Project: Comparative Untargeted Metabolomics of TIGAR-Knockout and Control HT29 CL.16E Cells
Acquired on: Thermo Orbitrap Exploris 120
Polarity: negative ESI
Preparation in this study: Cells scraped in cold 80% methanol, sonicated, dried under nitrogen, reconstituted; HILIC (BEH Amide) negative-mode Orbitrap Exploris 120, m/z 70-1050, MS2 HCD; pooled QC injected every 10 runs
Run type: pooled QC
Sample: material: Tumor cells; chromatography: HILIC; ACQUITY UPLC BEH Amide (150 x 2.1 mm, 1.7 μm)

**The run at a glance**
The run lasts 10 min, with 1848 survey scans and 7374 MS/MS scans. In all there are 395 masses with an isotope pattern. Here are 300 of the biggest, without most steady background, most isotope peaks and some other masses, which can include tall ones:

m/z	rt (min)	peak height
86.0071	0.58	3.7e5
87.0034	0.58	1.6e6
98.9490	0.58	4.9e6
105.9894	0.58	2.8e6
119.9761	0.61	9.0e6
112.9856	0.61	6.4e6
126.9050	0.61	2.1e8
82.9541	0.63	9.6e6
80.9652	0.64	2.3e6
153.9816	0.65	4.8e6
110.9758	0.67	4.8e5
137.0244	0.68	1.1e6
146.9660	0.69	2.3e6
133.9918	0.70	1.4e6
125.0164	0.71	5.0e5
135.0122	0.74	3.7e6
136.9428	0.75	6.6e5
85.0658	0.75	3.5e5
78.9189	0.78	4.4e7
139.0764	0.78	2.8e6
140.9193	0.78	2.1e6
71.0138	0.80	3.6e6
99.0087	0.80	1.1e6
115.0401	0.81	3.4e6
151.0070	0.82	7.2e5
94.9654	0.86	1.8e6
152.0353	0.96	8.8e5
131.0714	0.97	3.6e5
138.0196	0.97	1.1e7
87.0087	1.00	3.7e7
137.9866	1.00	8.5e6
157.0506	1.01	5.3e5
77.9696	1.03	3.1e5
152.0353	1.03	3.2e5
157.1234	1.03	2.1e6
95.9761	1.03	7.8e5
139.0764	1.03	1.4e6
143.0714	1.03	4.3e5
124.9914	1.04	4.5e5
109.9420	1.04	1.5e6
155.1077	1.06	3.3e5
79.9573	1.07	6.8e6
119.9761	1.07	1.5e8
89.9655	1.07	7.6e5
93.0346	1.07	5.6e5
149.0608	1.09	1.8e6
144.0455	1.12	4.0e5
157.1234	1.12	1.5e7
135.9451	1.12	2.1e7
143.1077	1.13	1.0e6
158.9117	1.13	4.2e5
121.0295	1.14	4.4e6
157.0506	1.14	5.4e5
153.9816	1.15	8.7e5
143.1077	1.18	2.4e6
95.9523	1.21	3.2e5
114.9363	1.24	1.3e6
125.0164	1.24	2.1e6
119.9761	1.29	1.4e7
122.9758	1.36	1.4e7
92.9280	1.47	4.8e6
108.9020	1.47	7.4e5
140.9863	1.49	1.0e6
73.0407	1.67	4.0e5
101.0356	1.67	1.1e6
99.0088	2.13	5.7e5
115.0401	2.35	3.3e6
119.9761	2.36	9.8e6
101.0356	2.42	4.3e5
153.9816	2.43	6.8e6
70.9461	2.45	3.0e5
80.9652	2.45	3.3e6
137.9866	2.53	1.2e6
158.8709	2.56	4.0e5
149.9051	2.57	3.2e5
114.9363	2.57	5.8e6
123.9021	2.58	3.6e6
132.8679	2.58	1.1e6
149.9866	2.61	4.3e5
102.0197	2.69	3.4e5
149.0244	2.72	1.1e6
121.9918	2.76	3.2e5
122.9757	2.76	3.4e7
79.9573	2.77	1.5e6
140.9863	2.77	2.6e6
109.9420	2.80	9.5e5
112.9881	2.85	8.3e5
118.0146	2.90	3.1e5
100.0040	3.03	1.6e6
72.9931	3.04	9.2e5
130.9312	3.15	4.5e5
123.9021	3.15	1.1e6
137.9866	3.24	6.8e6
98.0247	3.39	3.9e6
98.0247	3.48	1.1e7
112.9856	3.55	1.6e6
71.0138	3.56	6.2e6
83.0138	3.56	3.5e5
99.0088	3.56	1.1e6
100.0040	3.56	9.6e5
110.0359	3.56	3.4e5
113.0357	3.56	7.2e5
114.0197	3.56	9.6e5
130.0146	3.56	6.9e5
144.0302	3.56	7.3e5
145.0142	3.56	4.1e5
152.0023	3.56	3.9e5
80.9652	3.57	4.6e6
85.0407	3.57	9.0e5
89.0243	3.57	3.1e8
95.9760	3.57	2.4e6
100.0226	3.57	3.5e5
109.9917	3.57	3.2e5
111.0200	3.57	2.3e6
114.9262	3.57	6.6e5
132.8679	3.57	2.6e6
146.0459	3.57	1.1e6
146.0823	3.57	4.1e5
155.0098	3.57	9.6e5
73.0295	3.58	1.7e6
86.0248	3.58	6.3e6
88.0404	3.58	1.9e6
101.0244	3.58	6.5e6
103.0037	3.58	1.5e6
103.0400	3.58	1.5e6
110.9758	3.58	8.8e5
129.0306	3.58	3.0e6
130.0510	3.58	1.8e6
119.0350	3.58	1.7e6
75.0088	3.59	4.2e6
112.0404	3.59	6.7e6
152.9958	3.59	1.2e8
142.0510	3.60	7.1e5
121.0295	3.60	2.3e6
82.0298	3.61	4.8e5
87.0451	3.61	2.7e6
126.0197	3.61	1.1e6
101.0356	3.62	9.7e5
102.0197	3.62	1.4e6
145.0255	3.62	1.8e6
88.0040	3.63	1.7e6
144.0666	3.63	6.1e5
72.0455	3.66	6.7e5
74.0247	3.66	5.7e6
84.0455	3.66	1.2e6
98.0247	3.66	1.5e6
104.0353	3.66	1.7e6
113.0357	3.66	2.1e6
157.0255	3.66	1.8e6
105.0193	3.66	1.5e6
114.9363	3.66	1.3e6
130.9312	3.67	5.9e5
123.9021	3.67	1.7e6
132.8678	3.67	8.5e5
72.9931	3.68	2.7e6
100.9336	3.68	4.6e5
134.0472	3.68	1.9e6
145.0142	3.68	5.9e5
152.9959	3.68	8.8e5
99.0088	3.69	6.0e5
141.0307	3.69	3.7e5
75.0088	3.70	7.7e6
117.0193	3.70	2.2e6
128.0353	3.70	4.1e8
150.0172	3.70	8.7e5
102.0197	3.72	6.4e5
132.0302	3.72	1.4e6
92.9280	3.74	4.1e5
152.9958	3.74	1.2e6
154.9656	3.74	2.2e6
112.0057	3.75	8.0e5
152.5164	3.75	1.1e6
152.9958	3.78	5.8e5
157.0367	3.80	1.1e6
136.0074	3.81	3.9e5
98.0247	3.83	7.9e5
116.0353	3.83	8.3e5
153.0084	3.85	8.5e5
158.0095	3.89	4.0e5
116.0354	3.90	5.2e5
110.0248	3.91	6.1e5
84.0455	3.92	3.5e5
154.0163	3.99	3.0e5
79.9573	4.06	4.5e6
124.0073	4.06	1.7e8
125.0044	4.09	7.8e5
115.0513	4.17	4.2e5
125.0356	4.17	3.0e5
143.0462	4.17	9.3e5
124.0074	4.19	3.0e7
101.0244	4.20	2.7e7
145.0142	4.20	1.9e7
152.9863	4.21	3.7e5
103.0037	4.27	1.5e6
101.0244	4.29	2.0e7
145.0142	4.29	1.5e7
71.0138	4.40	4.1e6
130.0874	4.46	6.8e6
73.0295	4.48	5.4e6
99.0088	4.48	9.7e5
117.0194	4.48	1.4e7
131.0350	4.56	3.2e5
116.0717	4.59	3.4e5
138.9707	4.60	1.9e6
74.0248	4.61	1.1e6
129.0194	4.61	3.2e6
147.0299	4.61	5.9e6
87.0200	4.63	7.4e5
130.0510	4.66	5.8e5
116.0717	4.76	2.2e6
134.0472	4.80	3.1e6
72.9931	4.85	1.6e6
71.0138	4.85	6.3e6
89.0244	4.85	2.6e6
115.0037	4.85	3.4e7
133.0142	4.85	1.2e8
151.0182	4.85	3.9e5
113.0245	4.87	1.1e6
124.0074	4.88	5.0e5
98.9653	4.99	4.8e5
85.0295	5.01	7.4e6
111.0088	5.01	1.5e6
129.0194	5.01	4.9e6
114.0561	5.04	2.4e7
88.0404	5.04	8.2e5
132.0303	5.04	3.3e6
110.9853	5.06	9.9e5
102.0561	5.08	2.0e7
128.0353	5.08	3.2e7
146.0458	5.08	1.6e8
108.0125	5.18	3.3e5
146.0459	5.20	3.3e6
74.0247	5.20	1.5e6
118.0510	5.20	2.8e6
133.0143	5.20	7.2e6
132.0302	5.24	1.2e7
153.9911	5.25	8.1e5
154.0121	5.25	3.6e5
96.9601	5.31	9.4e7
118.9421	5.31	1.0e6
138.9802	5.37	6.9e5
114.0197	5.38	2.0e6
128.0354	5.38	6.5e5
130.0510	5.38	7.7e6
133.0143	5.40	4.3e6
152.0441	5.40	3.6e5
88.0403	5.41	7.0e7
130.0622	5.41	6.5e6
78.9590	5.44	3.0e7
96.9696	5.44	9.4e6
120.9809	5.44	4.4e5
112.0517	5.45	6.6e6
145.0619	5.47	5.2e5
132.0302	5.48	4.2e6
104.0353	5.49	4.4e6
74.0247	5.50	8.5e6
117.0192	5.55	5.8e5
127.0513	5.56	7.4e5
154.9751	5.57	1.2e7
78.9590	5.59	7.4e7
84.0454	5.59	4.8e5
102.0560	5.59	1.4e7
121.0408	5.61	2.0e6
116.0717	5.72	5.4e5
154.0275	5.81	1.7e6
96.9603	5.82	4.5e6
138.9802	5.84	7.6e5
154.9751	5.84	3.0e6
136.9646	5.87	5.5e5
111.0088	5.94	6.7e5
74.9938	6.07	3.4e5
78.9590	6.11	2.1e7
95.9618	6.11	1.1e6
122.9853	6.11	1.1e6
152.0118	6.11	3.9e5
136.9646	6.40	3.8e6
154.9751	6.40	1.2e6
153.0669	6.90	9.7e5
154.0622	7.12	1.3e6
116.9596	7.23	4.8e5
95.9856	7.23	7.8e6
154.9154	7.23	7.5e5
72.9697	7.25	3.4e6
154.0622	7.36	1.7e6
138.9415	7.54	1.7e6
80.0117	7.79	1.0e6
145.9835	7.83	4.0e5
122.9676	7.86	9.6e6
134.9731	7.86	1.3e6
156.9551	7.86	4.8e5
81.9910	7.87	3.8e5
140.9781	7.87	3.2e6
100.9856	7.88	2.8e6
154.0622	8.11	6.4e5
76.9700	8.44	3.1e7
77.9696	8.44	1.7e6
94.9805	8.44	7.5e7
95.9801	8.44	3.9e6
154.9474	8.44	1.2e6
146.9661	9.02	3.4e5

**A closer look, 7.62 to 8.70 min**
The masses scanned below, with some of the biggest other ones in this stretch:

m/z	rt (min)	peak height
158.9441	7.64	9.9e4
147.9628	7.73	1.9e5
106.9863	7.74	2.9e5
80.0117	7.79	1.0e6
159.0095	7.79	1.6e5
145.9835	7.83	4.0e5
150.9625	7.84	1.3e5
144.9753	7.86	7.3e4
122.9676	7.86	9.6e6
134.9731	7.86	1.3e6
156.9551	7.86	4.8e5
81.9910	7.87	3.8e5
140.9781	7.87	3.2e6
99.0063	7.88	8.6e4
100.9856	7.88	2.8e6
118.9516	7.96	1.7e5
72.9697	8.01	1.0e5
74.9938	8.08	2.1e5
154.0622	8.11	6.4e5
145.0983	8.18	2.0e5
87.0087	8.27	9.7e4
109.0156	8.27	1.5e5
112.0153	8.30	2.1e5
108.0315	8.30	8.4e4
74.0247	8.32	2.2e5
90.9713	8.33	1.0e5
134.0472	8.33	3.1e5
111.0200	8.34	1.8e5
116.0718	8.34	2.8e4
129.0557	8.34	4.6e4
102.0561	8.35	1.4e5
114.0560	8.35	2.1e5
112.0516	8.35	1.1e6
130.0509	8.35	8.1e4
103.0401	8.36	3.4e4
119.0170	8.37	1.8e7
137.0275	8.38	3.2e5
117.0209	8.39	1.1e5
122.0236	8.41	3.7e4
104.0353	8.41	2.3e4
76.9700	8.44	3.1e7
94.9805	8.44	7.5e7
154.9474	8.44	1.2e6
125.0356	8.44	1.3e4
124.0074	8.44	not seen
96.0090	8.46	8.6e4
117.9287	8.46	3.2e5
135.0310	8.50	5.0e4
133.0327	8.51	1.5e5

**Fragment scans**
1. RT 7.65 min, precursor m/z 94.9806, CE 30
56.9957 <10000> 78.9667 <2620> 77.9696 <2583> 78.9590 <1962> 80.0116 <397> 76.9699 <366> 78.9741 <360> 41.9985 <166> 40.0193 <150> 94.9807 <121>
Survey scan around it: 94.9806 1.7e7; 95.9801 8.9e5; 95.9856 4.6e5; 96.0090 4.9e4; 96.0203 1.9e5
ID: Ion formula probably CH3O3S-. The call may need more than this one scan. Much of the strong signal is not assigned to this ion.

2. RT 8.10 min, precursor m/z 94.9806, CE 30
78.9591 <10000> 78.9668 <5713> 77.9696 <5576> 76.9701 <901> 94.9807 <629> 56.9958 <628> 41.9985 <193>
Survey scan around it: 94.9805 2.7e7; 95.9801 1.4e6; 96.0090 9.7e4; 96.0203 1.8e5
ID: Reads as inorganic or metal-containing ion. (p = 0.80)

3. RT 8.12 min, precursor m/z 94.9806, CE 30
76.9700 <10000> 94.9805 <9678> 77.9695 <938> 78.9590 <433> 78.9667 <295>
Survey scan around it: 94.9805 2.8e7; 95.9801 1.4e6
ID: Reads as inorganic or metal-containing ion. (p = 0.80)

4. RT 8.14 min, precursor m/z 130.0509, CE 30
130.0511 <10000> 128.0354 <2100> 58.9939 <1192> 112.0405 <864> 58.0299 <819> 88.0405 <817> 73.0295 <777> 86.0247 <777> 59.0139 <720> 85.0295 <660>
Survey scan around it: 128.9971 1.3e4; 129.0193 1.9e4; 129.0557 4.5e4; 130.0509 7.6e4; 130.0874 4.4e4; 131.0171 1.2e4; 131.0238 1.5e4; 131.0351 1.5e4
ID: Ion formula C5H8NO3-; adduct and structure open. (p = 1.00).
Peaks: m/z 58.0299 C2H4NO- (C3H4O2 lost); m/z 59.0139 C2H3O2- (C3H5NO lost); m/z 73.0295 C3H5O2- (C2H3NO lost); m/z 85.0295 C4H5O2- (CH3NO lost); m/z 86.0247 C3H4NO2- (C2H4O lost); m/z 88.0405 C3H6NO2- (C2H2O lost); m/z 112.0405 C5H6NO2- (H2O lost); m/z 130.0511 precursor

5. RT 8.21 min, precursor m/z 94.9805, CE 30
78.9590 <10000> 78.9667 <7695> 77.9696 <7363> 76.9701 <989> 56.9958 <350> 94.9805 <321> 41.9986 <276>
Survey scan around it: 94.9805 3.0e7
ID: Reads as inorganic or metal-containing ion. (p = 0.80)

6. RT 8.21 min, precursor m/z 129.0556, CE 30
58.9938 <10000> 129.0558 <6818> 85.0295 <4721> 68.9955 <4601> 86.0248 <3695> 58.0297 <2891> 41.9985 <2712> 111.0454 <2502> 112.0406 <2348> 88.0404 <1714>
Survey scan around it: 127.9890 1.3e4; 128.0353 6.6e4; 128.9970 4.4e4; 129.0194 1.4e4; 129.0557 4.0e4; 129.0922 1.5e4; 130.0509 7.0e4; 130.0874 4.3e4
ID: Ion formula C6H9O3-; adduct and structure open. The spectrum may be mixed.

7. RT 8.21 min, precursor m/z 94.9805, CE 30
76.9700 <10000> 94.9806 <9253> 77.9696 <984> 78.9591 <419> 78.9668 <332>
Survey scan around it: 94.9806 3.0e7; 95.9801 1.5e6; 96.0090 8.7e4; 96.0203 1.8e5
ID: Reads as inorganic or metal-containing ion. (p = 0.80)

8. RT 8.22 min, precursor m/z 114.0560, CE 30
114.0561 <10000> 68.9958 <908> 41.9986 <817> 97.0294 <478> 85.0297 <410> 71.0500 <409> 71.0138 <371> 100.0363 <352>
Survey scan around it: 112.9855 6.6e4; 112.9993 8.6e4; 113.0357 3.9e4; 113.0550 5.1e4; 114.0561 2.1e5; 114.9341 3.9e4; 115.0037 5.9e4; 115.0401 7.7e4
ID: Ion formula C5H8NO2-; adduct and structure open. (p = 1.00).
Peaks: m/z 41.9986 CNO- (C4H8O lost); m/z 71.0138 C3H3O2- (C2H5N lost); m/z 71.0500 C4H7O- (HNCO lost); m/z 85.0297 C4H5O2- (CH3N lost); m/z 97.0294 C5H5O2- (NH3 lost); m/z 114.0561 precursor

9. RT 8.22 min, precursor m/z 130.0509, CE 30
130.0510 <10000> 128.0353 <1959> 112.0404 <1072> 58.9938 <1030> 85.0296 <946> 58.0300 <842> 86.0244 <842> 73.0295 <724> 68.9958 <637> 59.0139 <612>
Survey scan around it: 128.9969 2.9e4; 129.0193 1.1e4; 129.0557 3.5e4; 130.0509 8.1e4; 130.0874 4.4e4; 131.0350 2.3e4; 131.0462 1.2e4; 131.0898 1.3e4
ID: Ion formula C5H8NO3-; adduct and structure open. (p = 1.00).
Peaks: m/z 58.0300 C2H4NO- (C3H4O2 lost); m/z 59.0139 C2H3O2- (C3H5NO lost); m/z 73.0295 C3H5O2- (C2H3NO lost); m/z 85.0296 C4H5O2- (CH3NO lost); m/z 86.0244 C3H4NO2- (C2H4O lost); m/z 112.0404 C5H6NO2- (H2O lost); m/z 130.0510 precursor

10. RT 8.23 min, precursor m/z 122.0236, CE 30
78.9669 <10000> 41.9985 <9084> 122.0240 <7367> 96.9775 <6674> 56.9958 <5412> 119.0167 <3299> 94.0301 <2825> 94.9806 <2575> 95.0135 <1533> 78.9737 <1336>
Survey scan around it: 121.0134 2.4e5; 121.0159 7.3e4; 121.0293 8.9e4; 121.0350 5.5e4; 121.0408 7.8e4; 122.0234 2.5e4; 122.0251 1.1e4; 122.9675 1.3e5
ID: Fragments with one fitting formula: 95.0135 C5H3O2-, 94.0301 C5H4NO-. The spectrum may be mixed.

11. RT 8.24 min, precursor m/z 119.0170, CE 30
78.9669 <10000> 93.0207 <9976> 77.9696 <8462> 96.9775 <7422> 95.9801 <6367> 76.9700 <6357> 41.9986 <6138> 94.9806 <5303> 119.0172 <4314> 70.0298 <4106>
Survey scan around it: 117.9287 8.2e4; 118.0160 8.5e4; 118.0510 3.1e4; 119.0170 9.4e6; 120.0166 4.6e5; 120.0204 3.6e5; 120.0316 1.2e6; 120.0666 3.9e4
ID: Precursor loses C3H6 to 76.9700.

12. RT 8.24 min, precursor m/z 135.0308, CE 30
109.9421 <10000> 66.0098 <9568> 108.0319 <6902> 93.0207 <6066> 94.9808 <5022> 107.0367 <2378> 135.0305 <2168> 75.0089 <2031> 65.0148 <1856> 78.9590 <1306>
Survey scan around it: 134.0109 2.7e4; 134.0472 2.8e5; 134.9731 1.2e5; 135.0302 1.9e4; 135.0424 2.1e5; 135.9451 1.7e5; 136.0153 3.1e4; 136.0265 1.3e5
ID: Ion formula probably C5H3N4O-. The spectrum may be mixed.

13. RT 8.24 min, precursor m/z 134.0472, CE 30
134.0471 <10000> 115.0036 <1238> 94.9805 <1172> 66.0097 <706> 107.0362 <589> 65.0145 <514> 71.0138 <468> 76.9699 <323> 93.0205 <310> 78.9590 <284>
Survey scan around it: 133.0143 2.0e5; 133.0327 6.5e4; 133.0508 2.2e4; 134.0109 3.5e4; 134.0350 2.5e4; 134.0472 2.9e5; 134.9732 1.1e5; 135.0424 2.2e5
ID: Ion formula C5H4N5-; adduct and structure open.

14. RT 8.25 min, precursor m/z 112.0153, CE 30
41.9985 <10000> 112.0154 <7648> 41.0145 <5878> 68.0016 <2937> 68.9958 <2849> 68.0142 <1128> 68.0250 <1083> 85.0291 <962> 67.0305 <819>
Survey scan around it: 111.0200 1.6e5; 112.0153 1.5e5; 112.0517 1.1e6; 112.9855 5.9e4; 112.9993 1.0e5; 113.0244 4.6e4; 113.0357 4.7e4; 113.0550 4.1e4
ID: Likely formula C3H3N3O2 ([M-H]-, ion C3H2N3O2-). (p = 0.87) The spectrum may be mixed.
Possible structures for C3H3N3O2 [M-H]- (probability): 2-amino-1H-imidazole-4,5-dione, NC1=NC(=O)C(=O)N1 (19%); 1H-1,3,5-triazine-2,4-dione, O=c1nc[nH]c(=O)[nH]1 (10%); 2H-1,2,4-triazine-3,5-dione, O=c1cn[nH]c(=O)[nH]1 (6%); something else (65%)
Peaks: m/z 41.9985 CNO- (C2H2N2O lost); m/z 68.0016 C2N2O-•; m/z 112.0154 precursor

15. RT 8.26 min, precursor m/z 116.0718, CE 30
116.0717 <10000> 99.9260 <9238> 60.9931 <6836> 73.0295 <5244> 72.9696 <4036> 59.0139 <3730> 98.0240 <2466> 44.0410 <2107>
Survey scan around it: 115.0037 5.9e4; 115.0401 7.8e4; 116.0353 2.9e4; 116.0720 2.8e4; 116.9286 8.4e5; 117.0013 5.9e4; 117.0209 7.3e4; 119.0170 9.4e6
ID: Fragments with one fitting formula: 73.0295 C3H5O2-, 59.0139 C2H3O2-. The spectrum may be mixed.

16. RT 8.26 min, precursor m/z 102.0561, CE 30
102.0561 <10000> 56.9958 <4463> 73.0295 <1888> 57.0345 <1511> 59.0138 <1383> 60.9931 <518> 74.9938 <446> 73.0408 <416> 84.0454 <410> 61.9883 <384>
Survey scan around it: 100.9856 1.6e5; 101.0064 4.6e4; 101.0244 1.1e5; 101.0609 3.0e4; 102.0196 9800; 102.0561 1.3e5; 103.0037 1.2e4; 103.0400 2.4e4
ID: Likely formula C4H9NO2 ([M-H]-, ion C4H8NO2-).

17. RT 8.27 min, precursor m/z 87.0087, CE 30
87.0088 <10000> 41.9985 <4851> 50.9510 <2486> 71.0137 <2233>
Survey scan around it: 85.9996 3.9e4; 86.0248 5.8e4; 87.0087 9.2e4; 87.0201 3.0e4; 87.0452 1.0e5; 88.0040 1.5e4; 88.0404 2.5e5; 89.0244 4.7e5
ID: Ion formula probably C3H3O3-. The spectrum may be mixed.

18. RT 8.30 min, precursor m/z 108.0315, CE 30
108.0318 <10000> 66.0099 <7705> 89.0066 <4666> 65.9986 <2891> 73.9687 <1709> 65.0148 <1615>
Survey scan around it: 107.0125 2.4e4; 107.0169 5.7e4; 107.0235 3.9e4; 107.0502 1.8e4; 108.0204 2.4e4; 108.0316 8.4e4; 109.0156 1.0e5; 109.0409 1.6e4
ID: Likely formula C3H3N5 ([M-H]-, ion C3H2N5-).

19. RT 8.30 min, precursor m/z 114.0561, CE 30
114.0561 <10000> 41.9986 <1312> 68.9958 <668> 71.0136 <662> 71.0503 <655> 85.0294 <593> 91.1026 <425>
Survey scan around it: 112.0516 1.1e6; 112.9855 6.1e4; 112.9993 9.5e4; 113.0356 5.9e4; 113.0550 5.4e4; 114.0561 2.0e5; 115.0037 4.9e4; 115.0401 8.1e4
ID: Ion formula C5H8NO2-; adduct and structure open. (p = 1.00).
Peaks: m/z 41.9986 CNO- (C4H8O lost); m/z 71.0136 C3H3O2- (C2H5N lost); m/z 71.0503 C4H7O- (HNCO lost); m/z 85.0294 C4H5O2- (CH3N lost); m/z 114.0561 precursor

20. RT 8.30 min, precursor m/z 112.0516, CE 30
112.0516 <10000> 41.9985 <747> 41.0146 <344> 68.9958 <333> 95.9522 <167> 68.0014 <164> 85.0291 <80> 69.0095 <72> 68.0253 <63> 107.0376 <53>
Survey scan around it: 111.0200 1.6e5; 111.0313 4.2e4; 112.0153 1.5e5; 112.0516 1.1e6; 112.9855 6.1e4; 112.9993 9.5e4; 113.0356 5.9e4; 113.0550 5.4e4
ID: Likely formula C4H7N3O ([M-H]-, ion C4H6N3O-). (p = 0.99).
Possible structures for C4H7N3O [M-H]- (probability): Creatinine, CN1CC(=O)NC1=N (11%); something else (89%)
Peaks: m/z 41.9985 CNO- (C3H6N2 lost); m/z 68.0014 C2N2O-•; m/z 69.0095 C2HN2O- (C2H5N lost); m/z 112.0516 precursor

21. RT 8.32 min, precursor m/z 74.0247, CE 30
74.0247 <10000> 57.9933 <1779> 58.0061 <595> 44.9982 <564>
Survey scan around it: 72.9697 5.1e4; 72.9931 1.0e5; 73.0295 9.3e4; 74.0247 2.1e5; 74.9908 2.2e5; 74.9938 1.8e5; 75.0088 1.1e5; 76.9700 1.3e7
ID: Likely formula C2H5NO2 ([M-H]-, ion C2H4NO2-). (p = 0.98). Likely class: Carboxylic acids and derivatives.
Possible structures for C2H5NO2 [M-H]- (probability): Acetohydroxamic acid, CC(=O)NO (42%); Glycine, NCC(=O)O (5%); something else (53%)
Peaks: m/z 44.9982 CHO2- (CH3N lost); m/z 57.9933 CNO2- (CH4 lost); m/z 74.0247 precursor

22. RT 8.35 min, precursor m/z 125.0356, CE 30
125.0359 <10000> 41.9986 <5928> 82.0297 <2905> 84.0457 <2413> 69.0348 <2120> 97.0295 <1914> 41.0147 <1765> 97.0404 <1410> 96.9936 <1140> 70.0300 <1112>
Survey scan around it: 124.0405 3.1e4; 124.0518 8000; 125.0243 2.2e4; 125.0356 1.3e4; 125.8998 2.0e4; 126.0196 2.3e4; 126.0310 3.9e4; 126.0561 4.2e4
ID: Ion formula C5H5N2O2-; adduct and structure open. (p = 0.99).
Peaks: m/z 41.9986 CNO- (C4H5NO lost); m/z 69.0348 C4H5O- (CN2O lost); m/z 70.0300 C3H4NO- (C2HNO lost); m/z 82.0297 C4H4NO- (HNCO lost); m/z 97.0404 C4H5N2O- (CO lost); m/z 125.0359 precursor

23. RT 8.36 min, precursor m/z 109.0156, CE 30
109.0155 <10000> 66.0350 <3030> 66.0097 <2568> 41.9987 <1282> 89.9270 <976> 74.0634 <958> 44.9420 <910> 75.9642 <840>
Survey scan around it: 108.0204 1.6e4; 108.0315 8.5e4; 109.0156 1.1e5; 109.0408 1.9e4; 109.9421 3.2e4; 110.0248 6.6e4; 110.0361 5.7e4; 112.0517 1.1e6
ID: Ion formula C3HN4O-; adduct and structure open. This scan alone may not settle the call.

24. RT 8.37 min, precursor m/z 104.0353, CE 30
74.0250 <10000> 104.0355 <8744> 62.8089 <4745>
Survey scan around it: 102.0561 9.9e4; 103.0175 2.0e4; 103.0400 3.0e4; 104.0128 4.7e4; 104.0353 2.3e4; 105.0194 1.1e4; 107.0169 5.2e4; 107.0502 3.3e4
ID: Likely formula C3H7NO3 ([M-H]-, ion C3H6NO3-). This scan alone may not settle the call. (p = 0.91) The spectrum may be mixed.
Possible structures for C3H7NO3 [M-H]- (probability): 2-nitro-1-propanol, CC(CO)[N+](=O)[O-] (26%); SERINE, NC(CO)C(=O)O (9%); 3-Nitropropanol, O=[N+]([O-])CCCO (3%); N,N-bis(hydroxymethyl)formamide, O=CN(CO)CO (3%); something else (59%)
Peaks: m/z 74.0250 C2H4NO2- (CH2O lost); m/z 104.0355 precursor

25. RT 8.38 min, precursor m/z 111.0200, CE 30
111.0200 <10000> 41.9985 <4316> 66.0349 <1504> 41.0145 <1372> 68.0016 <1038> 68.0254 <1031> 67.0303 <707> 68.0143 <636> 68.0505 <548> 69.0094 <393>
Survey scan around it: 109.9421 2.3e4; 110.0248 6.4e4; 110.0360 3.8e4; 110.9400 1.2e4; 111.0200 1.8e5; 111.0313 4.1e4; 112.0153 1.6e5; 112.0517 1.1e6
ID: Likely formula C4H4N2O2 ([M-H]-, ion C4H3N2O2-). (p = 0.99).
Possible structures for C4H4N2O2 [M-H]- (probability): Uracil, O=c1cc[nH]c(=O)[nH]1 (23%); 5-methylimidazole-2,4-dione, CC1=NC(=O)NC1=O (8%); something else (69%)
Peaks: m/z 41.9985 CNO- (C3H3NO lost); m/z 67.0303 C3H3N2- (CO2 lost); m/z 68.0016 C2N2O-•; m/z 68.0143 C3H2NO- (HNCO lost); m/z 69.0094 C2HN2O- (C2H2O lost); m/z 111.0200 precursor

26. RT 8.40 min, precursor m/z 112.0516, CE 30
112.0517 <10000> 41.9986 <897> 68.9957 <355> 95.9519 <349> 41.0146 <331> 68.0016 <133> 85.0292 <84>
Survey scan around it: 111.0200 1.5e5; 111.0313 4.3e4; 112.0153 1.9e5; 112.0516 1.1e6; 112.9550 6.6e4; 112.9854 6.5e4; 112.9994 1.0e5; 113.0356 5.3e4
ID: Likely formula C4H7N3O ([M-H]-, ion C4H6N3O-). (p = 0.99).
Possible structures for C4H7N3O [M-H]- (probability): Creatinine, CN1CC(=O)NC1=N (11%); something else (89%)
Peaks: m/z 41.9986 CNO- (C3H6N2 lost); m/z 68.0016 C2N2O-•; m/z 112.0517 precursor

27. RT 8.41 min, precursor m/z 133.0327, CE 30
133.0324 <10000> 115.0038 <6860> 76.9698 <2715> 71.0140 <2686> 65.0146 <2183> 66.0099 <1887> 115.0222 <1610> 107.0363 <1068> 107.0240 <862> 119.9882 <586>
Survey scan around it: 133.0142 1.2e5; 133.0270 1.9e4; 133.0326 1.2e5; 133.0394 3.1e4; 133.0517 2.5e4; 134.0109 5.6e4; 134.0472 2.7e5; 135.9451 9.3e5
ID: Precursor loses C4H8 to 76.9698. Fragments with one fitting formula: 71.0140 C3H3O2-. The spectrum may be mixed.

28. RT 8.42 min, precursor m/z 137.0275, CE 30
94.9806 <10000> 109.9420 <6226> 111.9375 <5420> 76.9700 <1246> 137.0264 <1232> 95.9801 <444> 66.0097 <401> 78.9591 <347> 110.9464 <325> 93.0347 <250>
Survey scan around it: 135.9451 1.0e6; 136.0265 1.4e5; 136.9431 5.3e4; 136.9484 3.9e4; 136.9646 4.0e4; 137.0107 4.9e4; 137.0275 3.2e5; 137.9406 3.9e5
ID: Reads as inorganic or metal-containing ion. (p = 0.80)

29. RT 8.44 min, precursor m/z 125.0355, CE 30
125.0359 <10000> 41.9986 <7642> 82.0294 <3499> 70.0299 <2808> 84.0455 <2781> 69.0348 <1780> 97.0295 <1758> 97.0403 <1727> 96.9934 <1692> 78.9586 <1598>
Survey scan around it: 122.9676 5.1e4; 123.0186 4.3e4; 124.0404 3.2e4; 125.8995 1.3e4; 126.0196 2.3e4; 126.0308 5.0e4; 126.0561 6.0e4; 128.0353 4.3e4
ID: Likely formula C5H6N2O2 ([M-H]-, ion C5H5N2O2-). (p = 0.96).
Possible structures for C5H6N2O2 [M-H]- (probability): Thymine, Cc1cnc(O)nc1O (12%); 4-ethenyl-5-hydroxy-1,3-dihydroimidazol-2-one, C=Cc1[nH]c(=O)[nH]c1O (7%); 3-iminopiperidine-2,6-dione, N=C1CCC(=O)NC1=O (5%); 1,3-diisocyanatopropane, O=C=NCCCN=C=O (4%); something else (72%)
Peaks: m/z 41.9986 CNO- (C4H5NO lost); m/z 69.0348 C4H5O- (CN2O lost); m/z 70.0299 C3H4NO- (C2HNO lost); m/z 82.0294 C4H4NO- (HNCO lost); m/z 97.0403 C4H5N2O- (CO lost); m/z 125.0359 precursor

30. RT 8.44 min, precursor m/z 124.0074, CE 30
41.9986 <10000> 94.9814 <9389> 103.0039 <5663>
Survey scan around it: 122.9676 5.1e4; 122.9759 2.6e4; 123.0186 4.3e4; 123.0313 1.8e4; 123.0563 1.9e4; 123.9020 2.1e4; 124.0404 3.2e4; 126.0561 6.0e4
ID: Ion formula C2H6NO3S-; adduct and structure open. (p = 1.00).
Peaks: m/z 41.9986 CNO-; m/z 94.9814 CH3O3S- (CH3N lost)

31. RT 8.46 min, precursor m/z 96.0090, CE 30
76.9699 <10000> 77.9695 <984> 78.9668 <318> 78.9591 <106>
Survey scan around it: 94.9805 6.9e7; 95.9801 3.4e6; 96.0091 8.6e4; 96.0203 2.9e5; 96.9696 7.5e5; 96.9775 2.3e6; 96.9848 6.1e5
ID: Ion formula probably C4H2NO2-. Much of the strong signal is not assigned to this ion. The spectrum may be mixed.

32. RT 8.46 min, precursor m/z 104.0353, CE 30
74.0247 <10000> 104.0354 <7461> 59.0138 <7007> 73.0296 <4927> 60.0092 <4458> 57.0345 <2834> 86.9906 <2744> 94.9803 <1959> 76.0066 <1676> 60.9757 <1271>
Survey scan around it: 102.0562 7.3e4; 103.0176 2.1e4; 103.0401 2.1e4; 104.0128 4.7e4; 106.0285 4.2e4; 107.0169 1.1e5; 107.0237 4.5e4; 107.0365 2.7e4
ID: Likely formula C3H7NO3 ([M-H]-, ion C3H6NO3-). (p = 0.96).
Possible structures for C3H7NO3 [M-H]- (probability): 2-nitro-1-propanol, CC(CO)[N+](=O)[O-] (15%); SERINE, NC(CO)C(=O)O (10%); 3-Nitropropanol, O=[N+]([O-])CCCO (3%); N,N-bis(hydroxymethyl)formamide, O=CN(CO)CO (3%); something else (69%)
Peaks: m/z 59.0138 C2H3O2- (CH3NO lost); m/z 60.0092 CH2NO2- (C2H4O lost); m/z 74.0247 C2H4NO2- (CH2O lost); m/z 104.0354 precursor

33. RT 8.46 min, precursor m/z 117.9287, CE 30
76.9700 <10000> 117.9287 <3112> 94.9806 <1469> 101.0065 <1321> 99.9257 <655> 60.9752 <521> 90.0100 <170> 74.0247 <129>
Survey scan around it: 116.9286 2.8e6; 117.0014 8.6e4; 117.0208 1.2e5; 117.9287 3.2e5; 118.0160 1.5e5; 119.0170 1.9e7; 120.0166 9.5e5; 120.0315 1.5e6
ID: Reads as inorganic or metal-containing ion. (p = 0.80)

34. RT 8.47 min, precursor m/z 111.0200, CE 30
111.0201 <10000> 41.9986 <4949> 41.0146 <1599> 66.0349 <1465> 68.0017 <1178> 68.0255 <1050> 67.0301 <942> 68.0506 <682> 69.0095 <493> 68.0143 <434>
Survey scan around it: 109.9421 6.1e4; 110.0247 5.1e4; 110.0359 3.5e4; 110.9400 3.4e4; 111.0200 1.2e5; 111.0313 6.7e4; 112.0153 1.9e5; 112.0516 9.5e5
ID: Likely formula C4H4N2O2 ([M-H]-, ion C4H3N2O2-). (p = 0.99).
Possible structures for C4H4N2O2 [M-H]- (probability): Uracil, O=c1cc[nH]c(=O)[nH]1 (23%); 5-methylimidazole-2,4-dione, CC1=NC(=O)NC1=O (8%); something else (69%)
Peaks: m/z 41.9986 CNO- (C3H3NO lost); m/z 67.0301 C3H3N2- (CO2 lost); m/z 68.0017 C2N2O-•; m/z 68.0143 C3H2NO- (HNCO lost); m/z 69.0095 C2HN2O- (C2H2O lost); m/z 111.0201 precursor

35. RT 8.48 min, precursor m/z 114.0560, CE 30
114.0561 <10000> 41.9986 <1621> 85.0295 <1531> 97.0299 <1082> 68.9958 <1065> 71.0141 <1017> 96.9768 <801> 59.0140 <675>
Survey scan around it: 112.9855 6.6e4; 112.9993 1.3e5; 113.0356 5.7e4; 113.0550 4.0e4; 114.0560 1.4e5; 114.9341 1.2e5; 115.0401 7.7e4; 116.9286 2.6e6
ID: Ion formula C5H8NO2-; adduct and structure open. (p = 1.00).
Peaks: m/z 41.9986 CNO- (C4H8O lost); m/z 59.0140 C2H3O2- (C3H5N lost); m/z 71.0141 C3H3O2- (C2H5N lost); m/z 85.0295 C4H5O2- (CH3N lost); m/z 97.0299 C5H5O2- (NH3 lost); m/z 114.0561 precursor

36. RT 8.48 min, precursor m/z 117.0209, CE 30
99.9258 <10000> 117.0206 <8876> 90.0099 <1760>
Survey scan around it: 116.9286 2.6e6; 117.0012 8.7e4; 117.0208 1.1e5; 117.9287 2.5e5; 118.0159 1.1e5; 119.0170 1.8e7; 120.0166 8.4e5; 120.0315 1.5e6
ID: Reads as inorganic or metal-containing ion. (p = 0.80) The spectrum may be mixed.

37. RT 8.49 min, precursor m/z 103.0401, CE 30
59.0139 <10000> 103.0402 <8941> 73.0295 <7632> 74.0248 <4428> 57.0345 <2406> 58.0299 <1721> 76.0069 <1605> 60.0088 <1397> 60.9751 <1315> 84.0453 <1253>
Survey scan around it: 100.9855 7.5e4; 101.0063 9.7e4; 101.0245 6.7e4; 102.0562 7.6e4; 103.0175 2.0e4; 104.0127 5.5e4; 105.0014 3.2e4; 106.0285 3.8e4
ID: Ion formula C4H7O3-; adduct and structure open. (p = 1.00).
Peaks: m/z 57.0345 C3H5O- (CH2O2 lost); m/z 59.0139 C2H3O2- (C2H4O lost); m/z 73.0295 C3H5O2- (CH2O lost); m/z 103.0402 precursor

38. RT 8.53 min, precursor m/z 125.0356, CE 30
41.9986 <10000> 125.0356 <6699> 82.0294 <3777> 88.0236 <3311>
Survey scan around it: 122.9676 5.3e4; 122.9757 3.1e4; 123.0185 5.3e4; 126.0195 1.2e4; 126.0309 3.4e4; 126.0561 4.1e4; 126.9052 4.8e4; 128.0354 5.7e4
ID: Ion formula C5H5N2O2-; adduct and structure open. (p = 0.97).
Peaks: m/z 41.9986 CNO- (C4H5NO lost); m/z 82.0294 C4H4NO- (HNCO lost); m/z 125.0356 precursor

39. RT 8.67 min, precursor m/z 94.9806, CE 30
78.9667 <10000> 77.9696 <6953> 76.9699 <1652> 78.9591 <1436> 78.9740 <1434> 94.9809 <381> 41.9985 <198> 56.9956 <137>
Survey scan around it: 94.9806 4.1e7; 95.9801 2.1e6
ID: Reads as inorganic or metal-containing ion. (p = 0.80)

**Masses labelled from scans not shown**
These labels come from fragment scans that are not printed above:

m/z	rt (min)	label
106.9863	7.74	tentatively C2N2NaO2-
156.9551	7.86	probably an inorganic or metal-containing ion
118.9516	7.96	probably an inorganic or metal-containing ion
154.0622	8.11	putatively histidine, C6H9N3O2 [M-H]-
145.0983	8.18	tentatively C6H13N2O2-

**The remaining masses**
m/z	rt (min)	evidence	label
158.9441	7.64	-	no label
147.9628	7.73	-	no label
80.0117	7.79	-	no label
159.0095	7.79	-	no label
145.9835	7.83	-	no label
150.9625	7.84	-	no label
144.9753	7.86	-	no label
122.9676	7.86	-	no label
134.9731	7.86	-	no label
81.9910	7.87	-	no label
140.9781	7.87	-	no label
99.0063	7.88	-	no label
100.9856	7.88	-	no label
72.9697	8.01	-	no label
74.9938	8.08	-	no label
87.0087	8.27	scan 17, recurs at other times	tentatively C3H3O3- (the spectrum may be mixed) (perhaps background, or a peak's tail)
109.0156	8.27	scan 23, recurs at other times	probably C3HN4O- (perhaps background, or a peak's tail)
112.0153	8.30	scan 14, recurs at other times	probably C3H3N3O2 [M-H]- (the spectrum may be mixed) (perhaps background, or a peak's tail)
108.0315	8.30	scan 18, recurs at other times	probably C3H3N5 [M-H]- (perhaps background, or a peak's tail)
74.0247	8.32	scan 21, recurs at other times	probably C2H5NO2 [M-H]- (perhaps background, or a peak's tail)
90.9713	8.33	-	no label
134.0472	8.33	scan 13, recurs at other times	probably C5H4N5- (perhaps background, or a peak's tail)
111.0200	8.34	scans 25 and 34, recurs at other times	probably C4H4N2O2 [M-H]- (perhaps background, or a peak's tail)
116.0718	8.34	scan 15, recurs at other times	no label (perhaps background, or a peak's tail)
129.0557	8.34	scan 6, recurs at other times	probably C6H9O3- (the spectrum may be mixed) (perhaps background, or a peak's tail)
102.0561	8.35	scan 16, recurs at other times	probably C4H9NO2 [M-H]- (perhaps background, or a peak's tail)
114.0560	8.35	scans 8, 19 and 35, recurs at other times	C5H8NO2- (perhaps background, or a peak's tail)
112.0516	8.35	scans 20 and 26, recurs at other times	probably C4H7N3O [M-H]- (perhaps background, or a peak's tail)
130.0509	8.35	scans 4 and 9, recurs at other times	C5H8NO3- (perhaps background, or a peak's tail)
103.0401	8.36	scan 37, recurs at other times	C4H7O3- (perhaps background, or a peak's tail)
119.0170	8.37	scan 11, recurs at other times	no label (perhaps background, or a peak's tail)
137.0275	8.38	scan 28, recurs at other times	probably an inorganic or metal-containing ion (perhaps background, or a peak's tail)
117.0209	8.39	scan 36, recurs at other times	probably an inorganic or metal-containing ion (perhaps background, or a peak's tail)
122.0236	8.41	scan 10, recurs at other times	no label (perhaps background, or a peak's tail)
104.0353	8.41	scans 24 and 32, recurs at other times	probably C3H7NO3 [M-H]- (the spectrum may be mixed) (perhaps background, or a peak's tail)
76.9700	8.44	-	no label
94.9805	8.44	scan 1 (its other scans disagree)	tentatively CH3O3S- (the spectrum may be mixed)
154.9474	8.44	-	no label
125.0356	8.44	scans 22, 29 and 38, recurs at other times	probably C5H6N2O2 [M-H]- (perhaps background, or a peak's tail)
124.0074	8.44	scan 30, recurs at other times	C2H6NO3S- (not in the survey scan, so doubtful) (perhaps background, or a peak's tail)
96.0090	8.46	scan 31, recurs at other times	tentatively C4H2NO2- (the spectrum may be mixed) (perhaps background, or a peak's tail)
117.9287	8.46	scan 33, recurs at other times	probably an inorganic or metal-containing ion (perhaps background, or a peak's tail)
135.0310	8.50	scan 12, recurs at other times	tentatively C5H3N4O- (the spectrum may be mixed) (perhaps background, or a peak's tail)
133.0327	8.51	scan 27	no label